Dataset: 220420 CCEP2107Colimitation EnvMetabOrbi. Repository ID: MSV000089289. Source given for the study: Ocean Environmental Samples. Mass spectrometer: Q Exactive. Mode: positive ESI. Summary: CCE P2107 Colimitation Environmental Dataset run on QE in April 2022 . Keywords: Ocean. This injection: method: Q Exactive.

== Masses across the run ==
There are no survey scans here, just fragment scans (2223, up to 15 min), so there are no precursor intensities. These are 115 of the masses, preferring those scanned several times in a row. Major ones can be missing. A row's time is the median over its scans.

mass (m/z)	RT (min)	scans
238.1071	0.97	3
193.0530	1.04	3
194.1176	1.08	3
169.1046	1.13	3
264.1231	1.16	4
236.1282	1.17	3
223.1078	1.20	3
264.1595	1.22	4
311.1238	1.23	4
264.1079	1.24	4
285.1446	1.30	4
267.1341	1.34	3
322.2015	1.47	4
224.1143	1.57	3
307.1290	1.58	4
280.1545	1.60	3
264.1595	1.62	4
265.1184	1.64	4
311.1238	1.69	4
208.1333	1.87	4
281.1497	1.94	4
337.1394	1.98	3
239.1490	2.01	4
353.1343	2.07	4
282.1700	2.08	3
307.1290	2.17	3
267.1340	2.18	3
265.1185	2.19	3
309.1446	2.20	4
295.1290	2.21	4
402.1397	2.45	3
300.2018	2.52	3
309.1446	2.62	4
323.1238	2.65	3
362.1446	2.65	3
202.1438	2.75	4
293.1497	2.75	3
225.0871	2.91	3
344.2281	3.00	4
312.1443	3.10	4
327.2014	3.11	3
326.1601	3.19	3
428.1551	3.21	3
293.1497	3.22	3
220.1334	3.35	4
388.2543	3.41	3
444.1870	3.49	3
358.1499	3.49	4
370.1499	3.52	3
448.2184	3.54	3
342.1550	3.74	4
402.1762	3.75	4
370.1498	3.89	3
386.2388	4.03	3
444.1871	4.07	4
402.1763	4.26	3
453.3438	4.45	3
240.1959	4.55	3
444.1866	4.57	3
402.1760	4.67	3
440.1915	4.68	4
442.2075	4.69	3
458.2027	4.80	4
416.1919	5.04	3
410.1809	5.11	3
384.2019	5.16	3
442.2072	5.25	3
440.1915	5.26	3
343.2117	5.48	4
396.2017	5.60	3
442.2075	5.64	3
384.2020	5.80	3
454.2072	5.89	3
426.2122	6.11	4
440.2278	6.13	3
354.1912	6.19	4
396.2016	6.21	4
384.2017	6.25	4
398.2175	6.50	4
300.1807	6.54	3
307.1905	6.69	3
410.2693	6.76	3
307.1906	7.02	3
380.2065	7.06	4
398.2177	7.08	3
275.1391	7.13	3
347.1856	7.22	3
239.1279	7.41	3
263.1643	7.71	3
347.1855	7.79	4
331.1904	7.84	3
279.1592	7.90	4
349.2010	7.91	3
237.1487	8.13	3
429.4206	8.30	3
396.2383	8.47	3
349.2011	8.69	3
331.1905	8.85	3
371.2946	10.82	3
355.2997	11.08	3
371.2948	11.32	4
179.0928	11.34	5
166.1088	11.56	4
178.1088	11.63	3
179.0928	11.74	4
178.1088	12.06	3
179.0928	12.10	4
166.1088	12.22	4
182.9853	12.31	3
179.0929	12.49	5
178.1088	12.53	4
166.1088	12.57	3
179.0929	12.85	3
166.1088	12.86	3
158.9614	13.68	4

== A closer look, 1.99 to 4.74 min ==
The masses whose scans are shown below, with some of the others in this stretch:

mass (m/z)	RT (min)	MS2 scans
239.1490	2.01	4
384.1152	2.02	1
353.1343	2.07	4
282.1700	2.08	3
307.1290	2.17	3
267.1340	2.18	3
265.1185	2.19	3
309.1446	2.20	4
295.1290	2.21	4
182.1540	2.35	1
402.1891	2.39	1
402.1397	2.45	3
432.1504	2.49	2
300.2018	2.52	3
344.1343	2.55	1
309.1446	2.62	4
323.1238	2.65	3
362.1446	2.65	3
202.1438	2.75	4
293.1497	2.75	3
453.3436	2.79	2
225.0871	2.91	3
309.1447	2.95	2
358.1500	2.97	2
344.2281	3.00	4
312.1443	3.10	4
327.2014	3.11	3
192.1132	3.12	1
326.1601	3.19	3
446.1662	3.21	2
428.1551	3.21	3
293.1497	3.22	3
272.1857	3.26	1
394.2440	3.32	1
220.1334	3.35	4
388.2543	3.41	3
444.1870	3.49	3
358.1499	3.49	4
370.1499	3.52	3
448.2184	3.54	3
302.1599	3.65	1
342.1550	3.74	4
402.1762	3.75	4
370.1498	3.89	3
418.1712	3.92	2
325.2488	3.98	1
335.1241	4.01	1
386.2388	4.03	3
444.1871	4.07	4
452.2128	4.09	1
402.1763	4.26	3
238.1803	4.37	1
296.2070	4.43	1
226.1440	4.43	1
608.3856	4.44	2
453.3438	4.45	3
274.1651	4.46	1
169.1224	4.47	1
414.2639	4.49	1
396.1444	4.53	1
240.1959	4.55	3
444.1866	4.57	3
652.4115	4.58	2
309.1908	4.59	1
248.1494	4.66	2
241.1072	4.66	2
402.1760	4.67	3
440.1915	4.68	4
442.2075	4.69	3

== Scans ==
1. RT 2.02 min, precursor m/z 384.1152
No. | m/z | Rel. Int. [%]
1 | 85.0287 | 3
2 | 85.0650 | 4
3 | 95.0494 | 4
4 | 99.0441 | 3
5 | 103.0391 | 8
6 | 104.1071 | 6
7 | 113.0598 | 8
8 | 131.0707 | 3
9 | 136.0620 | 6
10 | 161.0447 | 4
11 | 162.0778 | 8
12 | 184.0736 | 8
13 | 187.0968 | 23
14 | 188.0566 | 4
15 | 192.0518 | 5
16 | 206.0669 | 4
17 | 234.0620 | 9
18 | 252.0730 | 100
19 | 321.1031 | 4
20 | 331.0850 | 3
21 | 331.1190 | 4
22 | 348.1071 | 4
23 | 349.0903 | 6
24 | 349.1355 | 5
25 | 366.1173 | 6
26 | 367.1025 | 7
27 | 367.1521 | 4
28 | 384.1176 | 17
[M+H]+ of C14H17N5O8; best candidate, uncertain: S-N6-succinyladenosine, O=C(O)CC(Nc1ncnc2c1ncn2C1OC(CO)C(O)C1O)C(=O)O. Estimated probability 0.58.
Structure candidates for C14H17N5O8 [M+H]+, most likely first: S-N6-succinyladenosine, O=C(O)CC(Nc1ncnc2c1ncn2C1OC(CO)C(O)C1O)C(=O)O, p=0.58 | something else, p=0.42
Peak formulas, by exact mass: 85.0650 C5H9O+ | 103.0391 C4H7O3+ | 113.0598 C6H9O2+ | 136.0620 C5H6N5+ | 162.0778 C7H8N5+ | 187.0968 C9H15O4+ | 192.0518 C7H6N5O2+ | 252.0730 C9H10N5O4+ | 384.1176 precursor

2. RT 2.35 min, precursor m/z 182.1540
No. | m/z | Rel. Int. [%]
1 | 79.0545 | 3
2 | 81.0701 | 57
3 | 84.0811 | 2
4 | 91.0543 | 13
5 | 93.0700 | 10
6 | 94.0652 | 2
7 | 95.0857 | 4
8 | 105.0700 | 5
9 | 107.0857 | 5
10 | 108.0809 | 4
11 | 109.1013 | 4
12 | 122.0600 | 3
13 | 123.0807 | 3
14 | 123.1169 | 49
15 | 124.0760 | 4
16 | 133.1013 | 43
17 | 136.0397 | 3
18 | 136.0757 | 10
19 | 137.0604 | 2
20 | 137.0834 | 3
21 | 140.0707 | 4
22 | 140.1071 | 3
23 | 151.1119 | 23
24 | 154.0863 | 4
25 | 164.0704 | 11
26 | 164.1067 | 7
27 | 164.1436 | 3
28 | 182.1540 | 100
Composition C11H20NO+; not identified further. May be an in-source fragment. Estimated probability 1.00.
Peak formulas, by exact mass: 79.0545 C6H7+ | 81.0701 C6H9+ | 91.0543 C7H7+ | 93.0700 C7H9+ | 95.0857 C7H11+ | 105.0700 C8H9+ | 107.0857 C8H11+ | 108.0809 C7H10N+ | 109.1013 C8H13+ | 123.0807 C8H11O+ | 123.1169 C9H15+ | 124.0760 C7H10NO+ | 133.1013 C10H13+ | 140.1071 C8H14NO+ | 151.1119 C10H15O+ | 164.1436 C11H18N+ | 182.1540 precursor

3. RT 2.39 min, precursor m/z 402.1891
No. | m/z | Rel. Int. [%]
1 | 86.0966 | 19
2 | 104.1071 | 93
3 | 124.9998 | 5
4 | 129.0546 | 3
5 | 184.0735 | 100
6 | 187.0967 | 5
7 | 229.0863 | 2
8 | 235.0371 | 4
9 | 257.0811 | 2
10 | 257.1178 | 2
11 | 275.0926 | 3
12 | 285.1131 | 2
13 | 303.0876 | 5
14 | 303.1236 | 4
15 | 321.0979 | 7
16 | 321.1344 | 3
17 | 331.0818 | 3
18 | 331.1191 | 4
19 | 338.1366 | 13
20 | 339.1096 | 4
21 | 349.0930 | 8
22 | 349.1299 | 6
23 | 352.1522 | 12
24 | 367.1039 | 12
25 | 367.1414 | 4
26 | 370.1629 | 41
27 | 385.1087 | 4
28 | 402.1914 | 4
C15H33NO9P+; most likely C15H32NO9P as [M+H]+. No structure assigned. Estimated probability 0.90.
Peak formulas, by exact mass: 86.0966 C5H12N+ | 104.1071 C5H14NO+ | 124.9998 C2H6O4P+ | 184.0735 C5H15NO4P+ | 187.0967 C9H15O4+ | 338.1366 C13H25NO7P+ | 352.1522 C14H27NO7P+ | 370.1629 C14H29NO8P+ | 402.1914 precursor

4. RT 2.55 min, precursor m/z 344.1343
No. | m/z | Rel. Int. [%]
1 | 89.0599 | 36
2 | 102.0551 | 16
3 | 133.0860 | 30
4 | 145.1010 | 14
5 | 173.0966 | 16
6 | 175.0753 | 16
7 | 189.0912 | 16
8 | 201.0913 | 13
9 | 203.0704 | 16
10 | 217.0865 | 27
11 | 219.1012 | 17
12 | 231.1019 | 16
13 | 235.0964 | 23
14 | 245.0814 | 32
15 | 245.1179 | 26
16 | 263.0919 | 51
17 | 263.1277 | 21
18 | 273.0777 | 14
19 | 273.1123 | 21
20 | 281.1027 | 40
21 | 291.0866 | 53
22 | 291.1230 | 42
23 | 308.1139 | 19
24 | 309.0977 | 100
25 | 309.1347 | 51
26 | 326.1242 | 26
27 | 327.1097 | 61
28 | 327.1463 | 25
Composition C15H22NO8+; not identified further. Estimated probability 1.00.
Peak formulas, by exact mass: 89.0599 C4H9O2+ | 133.0860 C6H13O3+ | 145.1010 C11H13+ | 173.0966 C12H13O+ | 175.0753 C11H11O2+ | 189.0912 C12H13O2+ | 201.0913 C13H13O2+ | 203.0704 C12H11O3+ | 217.0865 C13H13O3+ | 219.1012 C13H15O3+ | 231.1019 C14H15O3+ | 235.0964 C13H15O4+ | 245.0814 C14H13O4+ | 263.0919 C14H15O5+ | 281.1027 C14H17O6+ | 291.0866 C15H15O6+ | 308.1139 C15H18NO6+ | 309.0977 C15H17O7+ | 326.1242 C15H20NO7+

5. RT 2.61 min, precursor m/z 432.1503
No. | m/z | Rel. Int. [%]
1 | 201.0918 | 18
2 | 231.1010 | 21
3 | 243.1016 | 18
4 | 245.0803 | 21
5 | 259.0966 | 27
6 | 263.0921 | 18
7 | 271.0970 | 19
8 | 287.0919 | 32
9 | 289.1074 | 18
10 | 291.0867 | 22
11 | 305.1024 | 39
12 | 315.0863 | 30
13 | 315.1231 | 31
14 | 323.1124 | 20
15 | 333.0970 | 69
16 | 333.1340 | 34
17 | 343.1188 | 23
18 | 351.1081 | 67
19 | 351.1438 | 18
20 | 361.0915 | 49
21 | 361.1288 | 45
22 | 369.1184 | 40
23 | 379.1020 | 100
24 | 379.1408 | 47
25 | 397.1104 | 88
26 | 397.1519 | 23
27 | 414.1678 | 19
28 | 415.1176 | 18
C18H26NO11+; most likely C18H22O11 as [M+NH4]+. No structure assigned. Estimated probability 0.91.
Peak formulas, by exact mass: 201.0918 C13H13O2+ | 231.1010 C14H15O3+ | 243.1016 C15H15O3+ | 259.0966 C15H15O4+ | 263.0921 C14H15O5+ | 271.0970 C16H15O4+ | 287.0919 C16H15O5+ | 289.1074 C16H17O5+ | 291.0867 C15H15O6+ | 305.1024 C16H17O6+ | 315.0863 C17H15O6+ | 323.1124 C16H19O7+ | 333.0970 C17H17O7+ | 351.1081 C17H19O8+ | 361.0915 C18H17O8+ | 369.1184 C17H21O9+ | 379.1020 C18H19O9+

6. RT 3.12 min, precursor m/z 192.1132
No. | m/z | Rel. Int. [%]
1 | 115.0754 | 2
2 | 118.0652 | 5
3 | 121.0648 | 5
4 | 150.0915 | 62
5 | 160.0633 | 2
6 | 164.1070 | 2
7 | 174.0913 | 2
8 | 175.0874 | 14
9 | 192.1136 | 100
C10H14N3O+; most likely C10H13N3O as [M+H]+. No structure assigned. Estimated probability 0.87.
Structure candidates for C10H13N3O [M+H]+, most likely first: 5-(4-methoxyphenyl)-4,5-dihydro-1H-imidazol-2-amine, COc1ccc(C2CN=C(N)N2)cc1, p=0.23 | 5-(3-methoxyphenyl)-4,5-dihydro-1H-imidazol-2-amine, COc1cccc(C2CN=C(N)N2)c1, p=0.03 | something else, p=0.74
Peak formulas, by exact mass: 118.0652 C8H8N+ | 121.0648 C8H9O+ | 150.0915 C9H12NO+ | 175.0874 C10H11N2O+ | 192.1136 precursor

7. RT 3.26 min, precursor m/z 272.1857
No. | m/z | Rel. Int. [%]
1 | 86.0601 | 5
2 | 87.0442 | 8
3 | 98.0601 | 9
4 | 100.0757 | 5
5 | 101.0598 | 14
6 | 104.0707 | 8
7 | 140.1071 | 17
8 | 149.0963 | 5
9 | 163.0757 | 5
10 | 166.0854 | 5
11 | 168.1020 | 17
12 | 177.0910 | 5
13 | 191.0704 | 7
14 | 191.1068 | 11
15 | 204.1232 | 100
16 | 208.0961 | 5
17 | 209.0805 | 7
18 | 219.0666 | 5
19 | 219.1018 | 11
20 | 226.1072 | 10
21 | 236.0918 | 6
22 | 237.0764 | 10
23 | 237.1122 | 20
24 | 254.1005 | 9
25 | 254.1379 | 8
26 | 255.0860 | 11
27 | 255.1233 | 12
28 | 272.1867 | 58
Composition C14H26NO4+; not identified further. Estimated probability 0.91.
Peak formulas, by exact mass: 86.0601 C4H8NO+ | 87.0442 C4H7O2+ | 98.0601 C5H8NO+ | 100.0757 C5H10NO+ | 101.0598 C5H9O2+ | 104.0707 C4H10NO2+ | 140.1071 C8H14NO+ | 149.0963 C10H13O+ | 168.1020 C9H14NO2+ | 177.0910 C11H13O2+ | 191.1068 C12H15O2+ | 204.1232 C9H18NO4+ | 272.1867 precursor

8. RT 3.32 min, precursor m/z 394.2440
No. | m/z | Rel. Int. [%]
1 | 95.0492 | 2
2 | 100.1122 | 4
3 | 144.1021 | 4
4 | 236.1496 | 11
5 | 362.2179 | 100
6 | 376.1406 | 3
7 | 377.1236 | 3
C18H36NO8+; most likely C18H35NO8 as [M+H]+. No structure assigned. Estimated probability 0.71.
Peak formulas, by exact mass: 236.1496 C10H22NO5+ | 362.2179 C17H32NO7+

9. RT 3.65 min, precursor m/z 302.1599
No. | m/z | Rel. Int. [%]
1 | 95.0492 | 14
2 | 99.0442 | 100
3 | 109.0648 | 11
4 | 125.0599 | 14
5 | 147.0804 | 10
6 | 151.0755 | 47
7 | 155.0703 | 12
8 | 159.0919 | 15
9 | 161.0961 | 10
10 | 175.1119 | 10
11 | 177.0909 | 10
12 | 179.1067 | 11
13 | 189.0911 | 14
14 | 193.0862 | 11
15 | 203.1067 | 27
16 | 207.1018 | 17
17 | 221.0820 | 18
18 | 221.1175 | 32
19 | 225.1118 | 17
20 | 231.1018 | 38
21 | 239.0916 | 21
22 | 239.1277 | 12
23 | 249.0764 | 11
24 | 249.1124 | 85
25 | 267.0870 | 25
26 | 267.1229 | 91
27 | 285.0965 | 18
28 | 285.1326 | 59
C14H24NO6+; most likely C14H20O6 as [M+NH4]+. No structure assigned. Estimated probability 0.99.
Peak formulas, by exact mass: 95.0492 C6H7O+ | 99.0442 C5H7O2+ | 109.0648 C7H9O+ | 125.0599 C7H9O2+ | 147.0804 C10H11O+ | 151.0755 C9H11O2+ | 155.0703 C8H11O3+ | 161.0961 C11H13O+ | 175.1119 C12H15O+ | 177.0909 C11H13O2+ | 179.1067 C11H15O2+ | 189.0911 C12H13O2+ | 193.0862 C11H13O3+ | 203.1067 C13H15O2+ | 207.1018 C12H15O3+ | 221.0820 C12H13O4+ | 221.1175 C13H17O3+ | 225.1118 C12H17O4+ | 231.1018 C14H15O3+ | 239.0916 C12H15O5+ | 239.1277 C13H19O4+ | 249.1124 C14H17O4+ | 267.1229 C14H19O5+ | 285.1326 C14H21O6+

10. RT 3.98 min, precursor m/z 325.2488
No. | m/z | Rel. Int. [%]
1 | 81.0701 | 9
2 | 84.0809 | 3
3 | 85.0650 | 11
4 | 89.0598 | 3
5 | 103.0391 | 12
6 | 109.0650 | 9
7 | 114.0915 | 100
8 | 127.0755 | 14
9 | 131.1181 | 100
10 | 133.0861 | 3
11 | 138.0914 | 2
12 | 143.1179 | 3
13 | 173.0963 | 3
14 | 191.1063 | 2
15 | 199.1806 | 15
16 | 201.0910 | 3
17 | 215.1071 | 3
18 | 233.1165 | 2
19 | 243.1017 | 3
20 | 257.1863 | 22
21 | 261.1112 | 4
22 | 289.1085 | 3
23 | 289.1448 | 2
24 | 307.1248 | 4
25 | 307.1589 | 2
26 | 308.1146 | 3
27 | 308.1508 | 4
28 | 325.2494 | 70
Composition C18H33N2O3+; not identified further. Estimated probability 1.00.
Peak formulas, by exact mass: 81.0701 C6H9+ | 85.0650 C5H9O+ | 103.0391 C4H7O3+ | 109.0650 C7H9O+ | 114.0915 C6H12NO+ | 127.0755 C7H11O2+ | 131.1181 C6H15N2O+ | 199.1806 C11H23N2O+ | 257.1863 C13H25N2O3+ | 325.2494 precursor

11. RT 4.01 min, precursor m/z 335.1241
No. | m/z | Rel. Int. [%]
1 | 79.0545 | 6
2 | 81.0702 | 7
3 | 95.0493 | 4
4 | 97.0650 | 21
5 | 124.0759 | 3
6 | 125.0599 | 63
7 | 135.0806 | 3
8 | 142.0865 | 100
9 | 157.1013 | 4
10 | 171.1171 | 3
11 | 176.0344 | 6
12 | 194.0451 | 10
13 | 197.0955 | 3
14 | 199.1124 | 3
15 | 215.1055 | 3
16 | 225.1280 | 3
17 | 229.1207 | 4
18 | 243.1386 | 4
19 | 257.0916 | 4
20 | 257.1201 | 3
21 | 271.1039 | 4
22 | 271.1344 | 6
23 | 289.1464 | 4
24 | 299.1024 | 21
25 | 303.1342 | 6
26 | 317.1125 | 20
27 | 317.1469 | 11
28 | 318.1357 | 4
Formula C16H18N2O6 ([M+H]+), rings plus double bonds: 9. No structure assigned.
Peak formulas, by exact mass: 79.0545 C6H7+ | 81.0702 C6H9+ | 97.0650 C6H9O+ | 125.0599 C7H9O2+ | 142.0865 C7H12NO2+ | 176.0344 C9H6NO3+ | 194.0451 C9H8NO4+ | 299.1024 C16H15N2O4+

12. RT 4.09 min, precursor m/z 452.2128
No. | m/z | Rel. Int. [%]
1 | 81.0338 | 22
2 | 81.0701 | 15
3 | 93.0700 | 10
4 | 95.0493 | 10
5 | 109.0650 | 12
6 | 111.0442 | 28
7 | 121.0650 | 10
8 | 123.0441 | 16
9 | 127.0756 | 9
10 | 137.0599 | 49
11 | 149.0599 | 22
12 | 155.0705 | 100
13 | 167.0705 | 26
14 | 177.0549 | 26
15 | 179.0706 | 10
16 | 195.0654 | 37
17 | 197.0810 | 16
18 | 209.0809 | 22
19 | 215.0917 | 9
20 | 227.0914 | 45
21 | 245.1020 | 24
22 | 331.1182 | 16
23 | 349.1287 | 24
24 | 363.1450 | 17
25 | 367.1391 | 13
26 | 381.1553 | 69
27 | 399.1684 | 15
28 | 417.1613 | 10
C19H34NO11+; most likely C19H30O11 as [M+NH4]+. No structure assigned. Estimated probability 1.00.
Peak formulas, by exact mass: 81.0338 C5H5O+ | 81.0701 C6H9+ | 93.0700 C7H9+ | 95.0493 C6H7O+ | 109.0650 C7H9O+ | 111.0442 C6H7O2+ | 121.0650 C8H9O+ | 123.0441 C7H7O2+ | 127.0756 C7H11O2+ | 137.0599 C8H9O2+ | 149.0599 C9H9O2+ | 155.0705 C8H11O3+ | 167.0705 C9H11O3+ | 177.0549 C10H9O3+ | 179.0706 C10H11O3+ | 195.0654 C10H11O4+ | 197.0810 C10H13O4+ | 209.0809 C11H13O4+ | 215.0917 C10H15O5+ | 227.0914 C11H15O5+ | 245.1020 C11H17O6+ | 349.1287 C18H21O7+ | 363.1450 C19H23O7+ | 367.1391 C18H23O8+ | 381.1553 C19H25O8+

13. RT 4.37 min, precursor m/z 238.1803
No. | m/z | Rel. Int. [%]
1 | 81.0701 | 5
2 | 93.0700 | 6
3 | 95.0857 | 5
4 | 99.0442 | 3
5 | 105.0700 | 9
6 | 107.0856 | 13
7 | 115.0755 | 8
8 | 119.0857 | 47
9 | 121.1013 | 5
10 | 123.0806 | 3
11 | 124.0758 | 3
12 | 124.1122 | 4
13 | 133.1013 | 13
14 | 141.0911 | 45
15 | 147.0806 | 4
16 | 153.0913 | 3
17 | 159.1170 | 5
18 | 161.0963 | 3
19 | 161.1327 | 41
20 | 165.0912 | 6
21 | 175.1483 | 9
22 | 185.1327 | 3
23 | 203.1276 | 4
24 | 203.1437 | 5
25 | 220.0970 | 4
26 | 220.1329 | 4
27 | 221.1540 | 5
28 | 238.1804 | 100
Composition C14H24NO2+; not identified further. Estimated probability 0.98.
Peak formulas, by exact mass: 81.0701 C6H9+ | 93.0700 C7H9+ | 95.0857 C7H11+ | 99.0442 C5H7O2+ | 105.0700 C8H9+ | 107.0856 C8H11+ | 115.0755 C6H11O2+ | 119.0857 C9H11+ | 121.1013 C9H13+ | 123.0806 C8H11O+ | 124.0758 C7H10NO+ | 124.1122 C8H14N+ | 133.1013 C10H13+ | 141.0911 C8H13O2+ | 153.0913 C9H13O2+ | 159.1170 C12H15+ | 161.0963 C11H13O+ | 161.1327 C12H17+ | 165.0912 C10H13O2+ | 175.1483 C13H19+ | 185.1327 C14H17+ | 203.1437 C14H19O+ | 221.1540 C14H21O2+ | 238.1804 precursor

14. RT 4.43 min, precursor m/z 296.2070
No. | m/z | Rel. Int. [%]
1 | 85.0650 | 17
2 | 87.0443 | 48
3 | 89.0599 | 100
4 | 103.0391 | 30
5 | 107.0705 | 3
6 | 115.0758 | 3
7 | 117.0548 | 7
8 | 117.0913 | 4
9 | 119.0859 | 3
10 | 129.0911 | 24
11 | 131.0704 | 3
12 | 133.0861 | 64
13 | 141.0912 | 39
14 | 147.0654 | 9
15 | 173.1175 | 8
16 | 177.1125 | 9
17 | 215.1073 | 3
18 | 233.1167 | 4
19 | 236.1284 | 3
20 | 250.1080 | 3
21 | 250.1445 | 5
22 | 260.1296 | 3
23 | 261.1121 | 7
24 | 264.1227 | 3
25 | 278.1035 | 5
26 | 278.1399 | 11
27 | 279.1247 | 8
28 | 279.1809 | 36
C13H30NO6+; most likely C13H26O6 as [M+NH4]+. No structure assigned. Estimated probability 0.96.
Structure candidates for C13H26O6 [M+NH4]+, most likely first: C=CCOCCOCCOCCOCCOCCO, p=0.49 | something else, p=0.51
Peak formulas, by exact mass: 85.0650 C5H9O+ | 87.0443 C4H7O2+ | 89.0599 C4H9O2+ | 103.0391 C4H7O3+ | 117.0548 C5H9O3+ | 129.0911 C7H13O2+ | 133.0861 C6H13O3+ | 141.0912 C8H13O2+ | 147.0654 C6H11O4+ | 177.1125 C8H17O4+ | 279.1809 C13H27O6+

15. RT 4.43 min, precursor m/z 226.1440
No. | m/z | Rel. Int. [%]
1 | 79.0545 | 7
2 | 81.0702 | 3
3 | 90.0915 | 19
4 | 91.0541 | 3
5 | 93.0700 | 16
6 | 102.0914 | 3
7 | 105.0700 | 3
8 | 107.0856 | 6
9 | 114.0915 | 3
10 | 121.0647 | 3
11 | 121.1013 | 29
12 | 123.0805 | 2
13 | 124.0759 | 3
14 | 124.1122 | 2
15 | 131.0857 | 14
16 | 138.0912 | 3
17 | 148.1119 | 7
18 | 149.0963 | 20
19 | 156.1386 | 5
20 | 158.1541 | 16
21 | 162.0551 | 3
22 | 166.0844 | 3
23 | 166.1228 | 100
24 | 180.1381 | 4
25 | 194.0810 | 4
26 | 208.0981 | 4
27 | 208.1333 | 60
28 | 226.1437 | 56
Composition C12H20NO3+; not identified further. Estimated probability 0.99.
Peak formulas, by exact mass: 79.0545 C6H7+ | 90.0915 C4H12NO+ | 93.0700 C7H9+ | 107.0856 C8H11+ | 121.1013 C9H13+ | 131.0857 C10H11+ | 148.1119 C10H14N+ | 149.0963 C10H13O+ | 156.1386 C9H18NO+ | 166.1228 C10H16NO+ | 208.1333 C12H18NO2+ | 226.1437 precursor

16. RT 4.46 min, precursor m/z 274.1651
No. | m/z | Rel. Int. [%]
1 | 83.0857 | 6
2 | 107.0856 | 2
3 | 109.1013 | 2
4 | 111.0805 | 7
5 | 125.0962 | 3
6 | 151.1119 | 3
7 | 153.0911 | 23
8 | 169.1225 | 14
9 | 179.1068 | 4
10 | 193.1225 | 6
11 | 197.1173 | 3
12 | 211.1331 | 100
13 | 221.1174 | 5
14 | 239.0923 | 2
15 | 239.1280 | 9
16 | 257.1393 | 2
Composition C13H24NO5+; not identified further. Estimated probability 1.00.
Peak formulas, by exact mass: 83.0857 C6H11+ | 111.0805 C7H11O+ | 153.0911 C9H13O2+ | 169.1225 C10H17O2+ | 193.1225 C12H17O2+ | 211.1331 C12H19O3+ | 221.1174 C13H17O3+ | 239.1280 C13H19O4+

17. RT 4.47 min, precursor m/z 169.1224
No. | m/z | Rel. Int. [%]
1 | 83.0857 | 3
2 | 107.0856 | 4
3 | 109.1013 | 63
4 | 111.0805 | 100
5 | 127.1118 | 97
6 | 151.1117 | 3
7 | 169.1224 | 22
Composition C10H17O2+; not identified further. Estimated probability 1.00.
Peak formulas, by exact mass: 107.0856 C8H11+ | 109.1013 C8H13+ | 111.0805 C7H11O+ | 127.1118 C8H15O+ | 169.1224 precursor

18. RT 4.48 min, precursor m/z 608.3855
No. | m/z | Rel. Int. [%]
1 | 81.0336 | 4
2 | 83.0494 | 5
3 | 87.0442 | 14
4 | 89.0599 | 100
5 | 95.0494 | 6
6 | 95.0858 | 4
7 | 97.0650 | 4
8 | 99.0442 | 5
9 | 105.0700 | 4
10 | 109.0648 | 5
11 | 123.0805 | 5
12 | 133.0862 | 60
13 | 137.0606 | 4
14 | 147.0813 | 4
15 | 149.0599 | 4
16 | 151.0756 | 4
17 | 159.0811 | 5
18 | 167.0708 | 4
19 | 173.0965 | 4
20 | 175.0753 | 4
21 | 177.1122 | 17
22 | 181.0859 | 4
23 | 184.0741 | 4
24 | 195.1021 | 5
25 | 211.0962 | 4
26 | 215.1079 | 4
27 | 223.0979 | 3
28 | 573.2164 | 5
[M+NH4]+ of C26H54O14, probably HO-PEG13-OH, OCCOCCOCCOCCOCCOCCOCCOCCOCCOCCOCCOCCOCCO. Estimated probability 0.75. Class: Organooxygen compounds.
Structure candidates for C26H54O14 [M+NH4]+, most likely first: HO-PEG13-OH, OCCOCCOCCOCCOCCOCCOCCOCCOCCOCCOCCOCCOCCO, p=0.75 | something else, p=0.25
Peak formulas, by exact mass: 83.0494 C5H7O+ | 87.0442 C4H7O2+ | 89.0599 C4H9O2+ (piece *CCOCCO) | 95.0494 C6H7O+ | 97.0650 C6H9O+ | 99.0442 C5H7O2+ | 109.0648 C7H9O+ | 123.0805 C8H11O+ | 133.0862 C6H13O3+ (piece *CCOCCOCCO) | 151.0756 C9H11O2+ | 159.0811 C11H11O+ | 175.0753 C11H11O2+ | 177.1122 C8H17O4+ (piece *CCOCCOCCOCCO) | 195.1021 C11H15O3+

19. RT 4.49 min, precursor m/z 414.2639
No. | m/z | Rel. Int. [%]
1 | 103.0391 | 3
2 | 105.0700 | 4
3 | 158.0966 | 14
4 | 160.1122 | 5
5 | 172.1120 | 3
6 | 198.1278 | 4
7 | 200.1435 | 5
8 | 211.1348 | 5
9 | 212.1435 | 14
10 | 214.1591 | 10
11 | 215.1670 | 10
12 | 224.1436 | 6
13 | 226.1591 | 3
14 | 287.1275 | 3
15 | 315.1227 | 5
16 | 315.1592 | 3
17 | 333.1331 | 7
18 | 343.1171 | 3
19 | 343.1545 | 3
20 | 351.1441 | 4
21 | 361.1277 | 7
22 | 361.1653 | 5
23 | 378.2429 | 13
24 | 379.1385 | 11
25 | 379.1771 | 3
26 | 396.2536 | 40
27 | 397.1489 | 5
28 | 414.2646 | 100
Ion formula probably C25H36NO4+. Estimated probability 0.72.
Peak formulas, by exact mass: 103.0391 C4H7O3+ | 105.0700 C8H9+ | 158.0966 C11H12N+ | 160.1122 C11H14N+ | 172.1120 C12H14N+ | 198.1278 C14H16N+ | 200.1435 C14H18N+ | 211.1348 C15H17N+• | 212.1435 C15H18N+ | 214.1591 C15H20N+ | 215.1670 C15H21N+• | 224.1436 C16H18N+ | 226.1591 C16H20N+ | 287.1275 C17H19O4+ | 315.1592 C19H23O4+ | 378.2429 C25H32NO2+ | 396.2536 C25H34NO3+ | 414.2646 precursor

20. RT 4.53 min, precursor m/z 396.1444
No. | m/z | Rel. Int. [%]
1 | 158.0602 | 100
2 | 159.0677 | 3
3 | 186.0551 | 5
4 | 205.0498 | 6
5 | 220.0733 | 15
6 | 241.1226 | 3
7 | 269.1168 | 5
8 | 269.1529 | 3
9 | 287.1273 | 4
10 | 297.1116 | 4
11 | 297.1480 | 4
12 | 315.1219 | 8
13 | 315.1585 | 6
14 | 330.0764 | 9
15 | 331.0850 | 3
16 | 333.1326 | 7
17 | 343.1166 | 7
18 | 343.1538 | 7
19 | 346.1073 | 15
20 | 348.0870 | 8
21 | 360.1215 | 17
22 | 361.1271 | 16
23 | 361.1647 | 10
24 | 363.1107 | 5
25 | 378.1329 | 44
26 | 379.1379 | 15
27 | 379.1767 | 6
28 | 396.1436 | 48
C22H22NO6+; most likely C22H21NO6 as [M+H]+. No structure assigned. Estimated probability 0.92.
Peak formulas, by exact mass: 158.0602 C10H8NO+ | 186.0551 C11H8NO2+ | 205.0498 C11H9O4+ | 220.0733 C12H12O4+• | 269.1168 C17H17O3+ | 297.1480 C19H21O3+ | 330.0764 C20H12NO4+ | 346.1073 C21H16NO4+ | 348.0870 C20H14NO5+ | 378.1329 C22H20NO5+ | 396.1436 precursor

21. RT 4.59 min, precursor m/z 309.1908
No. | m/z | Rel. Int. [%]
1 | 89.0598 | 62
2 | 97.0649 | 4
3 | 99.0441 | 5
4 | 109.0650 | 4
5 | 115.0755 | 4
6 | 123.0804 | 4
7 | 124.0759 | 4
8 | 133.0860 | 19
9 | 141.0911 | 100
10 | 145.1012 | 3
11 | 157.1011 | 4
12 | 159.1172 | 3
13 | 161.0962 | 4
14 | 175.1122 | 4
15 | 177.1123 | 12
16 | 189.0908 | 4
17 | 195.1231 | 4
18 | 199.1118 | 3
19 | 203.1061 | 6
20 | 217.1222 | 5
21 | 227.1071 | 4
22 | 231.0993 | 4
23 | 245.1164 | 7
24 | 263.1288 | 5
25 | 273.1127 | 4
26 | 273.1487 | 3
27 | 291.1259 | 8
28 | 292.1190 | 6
C14H29O7+; most likely C14H28O7 as [M+H]+. No structure assigned. Estimated probability 0.99.
Peak formulas, by exact mass: 89.0598 C4H9O2+ | 97.0649 C6H9O+ | 99.0441 C5H7O2+ | 115.0755 C6H11O2+ | 133.0860 C6H13O3+ | 141.0911 C8H13O2+ | 177.1123 C8H17O4+

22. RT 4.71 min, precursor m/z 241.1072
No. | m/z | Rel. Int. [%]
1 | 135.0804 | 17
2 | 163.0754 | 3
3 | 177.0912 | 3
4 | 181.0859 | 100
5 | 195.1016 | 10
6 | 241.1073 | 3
C12H17O5+; most likely C12H16O5 as [M+H]+. No structure assigned. Estimated probability 0.92.
Peak formulas, by exact mass: 135.0804 C9H11O+ | 181.0859 C10H13O3+ | 195.1016 C11H15O3+ | 241.1073 precursor

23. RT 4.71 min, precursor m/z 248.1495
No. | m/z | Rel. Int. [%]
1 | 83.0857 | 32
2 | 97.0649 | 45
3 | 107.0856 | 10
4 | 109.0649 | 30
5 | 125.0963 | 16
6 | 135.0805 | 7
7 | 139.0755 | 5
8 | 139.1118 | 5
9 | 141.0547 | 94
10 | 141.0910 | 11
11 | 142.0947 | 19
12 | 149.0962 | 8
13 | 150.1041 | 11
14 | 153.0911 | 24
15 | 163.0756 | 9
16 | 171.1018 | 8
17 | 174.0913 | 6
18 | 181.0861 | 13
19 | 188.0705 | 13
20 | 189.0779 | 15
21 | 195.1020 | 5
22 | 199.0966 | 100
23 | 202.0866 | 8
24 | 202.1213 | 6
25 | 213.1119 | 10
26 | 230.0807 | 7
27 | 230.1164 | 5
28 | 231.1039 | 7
C11H22NO5+; most likely C11H18O5 as [M+NH4]+. No structure assigned. Estimated probability 0.95.
Peak formulas, by exact mass: 83.0857 C6H11+ | 97.0649 C6H9O+ | 107.0856 C8H11+ | 109.0649 C7H9O+ | 125.0963 C8H13O+ | 135.0805 C9H11O+ | 139.0755 C8H11O2+ | 139.1118 C9H15O+ | 141.0910 C8H13O2+ | 149.0962 C10H13O+ | 150.1041 C10H14O+• | 153.0911 C9H13O2+ | 163.0756 C10H11O2+ | 171.1018 C9H15O3+ | 181.0861 C10H13O3+ | 195.1020 C11H15O3+ | 199.0966 C10H15O4+ | 213.1119 C11H17O4+

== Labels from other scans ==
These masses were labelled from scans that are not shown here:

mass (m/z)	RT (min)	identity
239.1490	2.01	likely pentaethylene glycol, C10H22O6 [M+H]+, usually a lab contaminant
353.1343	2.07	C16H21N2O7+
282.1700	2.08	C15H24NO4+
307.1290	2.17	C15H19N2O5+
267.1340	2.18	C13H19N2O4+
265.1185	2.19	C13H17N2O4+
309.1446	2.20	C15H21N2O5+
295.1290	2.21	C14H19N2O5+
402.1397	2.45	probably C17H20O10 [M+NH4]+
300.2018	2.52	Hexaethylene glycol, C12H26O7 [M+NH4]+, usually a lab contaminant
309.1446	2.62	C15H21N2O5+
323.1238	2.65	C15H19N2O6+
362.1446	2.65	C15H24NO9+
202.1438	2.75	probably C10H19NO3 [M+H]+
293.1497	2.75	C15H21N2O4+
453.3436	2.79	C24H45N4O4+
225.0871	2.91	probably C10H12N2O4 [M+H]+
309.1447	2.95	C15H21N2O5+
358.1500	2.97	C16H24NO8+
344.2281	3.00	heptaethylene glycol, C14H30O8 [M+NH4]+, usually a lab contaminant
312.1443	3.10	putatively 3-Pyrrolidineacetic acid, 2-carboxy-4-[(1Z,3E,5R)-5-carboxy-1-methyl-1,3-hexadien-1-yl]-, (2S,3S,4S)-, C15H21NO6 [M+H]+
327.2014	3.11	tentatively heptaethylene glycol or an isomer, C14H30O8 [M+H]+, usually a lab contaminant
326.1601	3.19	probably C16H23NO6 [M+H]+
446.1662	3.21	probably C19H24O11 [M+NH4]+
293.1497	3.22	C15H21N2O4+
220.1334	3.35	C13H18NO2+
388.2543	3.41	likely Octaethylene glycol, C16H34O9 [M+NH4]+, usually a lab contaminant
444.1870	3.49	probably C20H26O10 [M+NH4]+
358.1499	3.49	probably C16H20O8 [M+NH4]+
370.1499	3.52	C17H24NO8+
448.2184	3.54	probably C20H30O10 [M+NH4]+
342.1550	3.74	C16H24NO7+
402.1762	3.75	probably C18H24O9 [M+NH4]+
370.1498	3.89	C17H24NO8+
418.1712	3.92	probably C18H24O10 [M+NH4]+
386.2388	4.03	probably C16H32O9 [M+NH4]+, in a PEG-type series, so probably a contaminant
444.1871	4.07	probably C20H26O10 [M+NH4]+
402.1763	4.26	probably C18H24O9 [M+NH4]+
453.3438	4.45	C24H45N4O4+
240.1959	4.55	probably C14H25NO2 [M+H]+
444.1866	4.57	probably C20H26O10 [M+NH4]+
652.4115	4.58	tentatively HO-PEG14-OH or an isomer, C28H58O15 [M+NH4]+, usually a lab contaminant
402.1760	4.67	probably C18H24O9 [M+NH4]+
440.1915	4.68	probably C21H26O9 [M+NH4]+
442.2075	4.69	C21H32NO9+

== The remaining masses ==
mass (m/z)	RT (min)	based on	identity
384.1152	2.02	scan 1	tentatively S-N6-succinyladenosine, C14H17N5O8 [M+H]+
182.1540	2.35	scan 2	C11H20NO+
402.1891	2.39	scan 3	probably C15H32NO9P [M+H]+
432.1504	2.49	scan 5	probably C18H22O11 [M+NH4]+
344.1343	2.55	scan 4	C15H22NO8+
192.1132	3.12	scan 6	probably C10H13N3O [M+H]+
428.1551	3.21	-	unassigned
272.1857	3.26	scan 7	C14H26NO4+
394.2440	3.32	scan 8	probably C18H35NO8 [M+H]+
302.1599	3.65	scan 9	probably C14H20O6 [M+NH4]+
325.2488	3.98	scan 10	C18H33N2O3+
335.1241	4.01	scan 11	probably C16H18N2O6 [M+H]+
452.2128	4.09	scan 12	probably C19H30O11 [M+NH4]+
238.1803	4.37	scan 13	C14H24NO2+
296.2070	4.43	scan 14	probably C13H26O6 [M+NH4]+, in a PEG-type series, so probably a contaminant
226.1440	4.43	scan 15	C12H20NO3+
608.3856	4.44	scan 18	likely HO-PEG13-OH, C26H54O14 [M+NH4]+, usually a lab contaminant
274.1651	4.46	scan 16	C13H24NO5+
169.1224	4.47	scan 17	C10H17O2+
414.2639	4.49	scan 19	tentatively C25H36NO4+
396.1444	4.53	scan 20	probably C22H21NO6 [M+H]+
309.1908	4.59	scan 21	probably C14H28O7 [M+H]+
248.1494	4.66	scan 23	probably C11H18O5 [M+NH4]+
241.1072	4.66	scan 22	probably C12H16O5 [M+H]+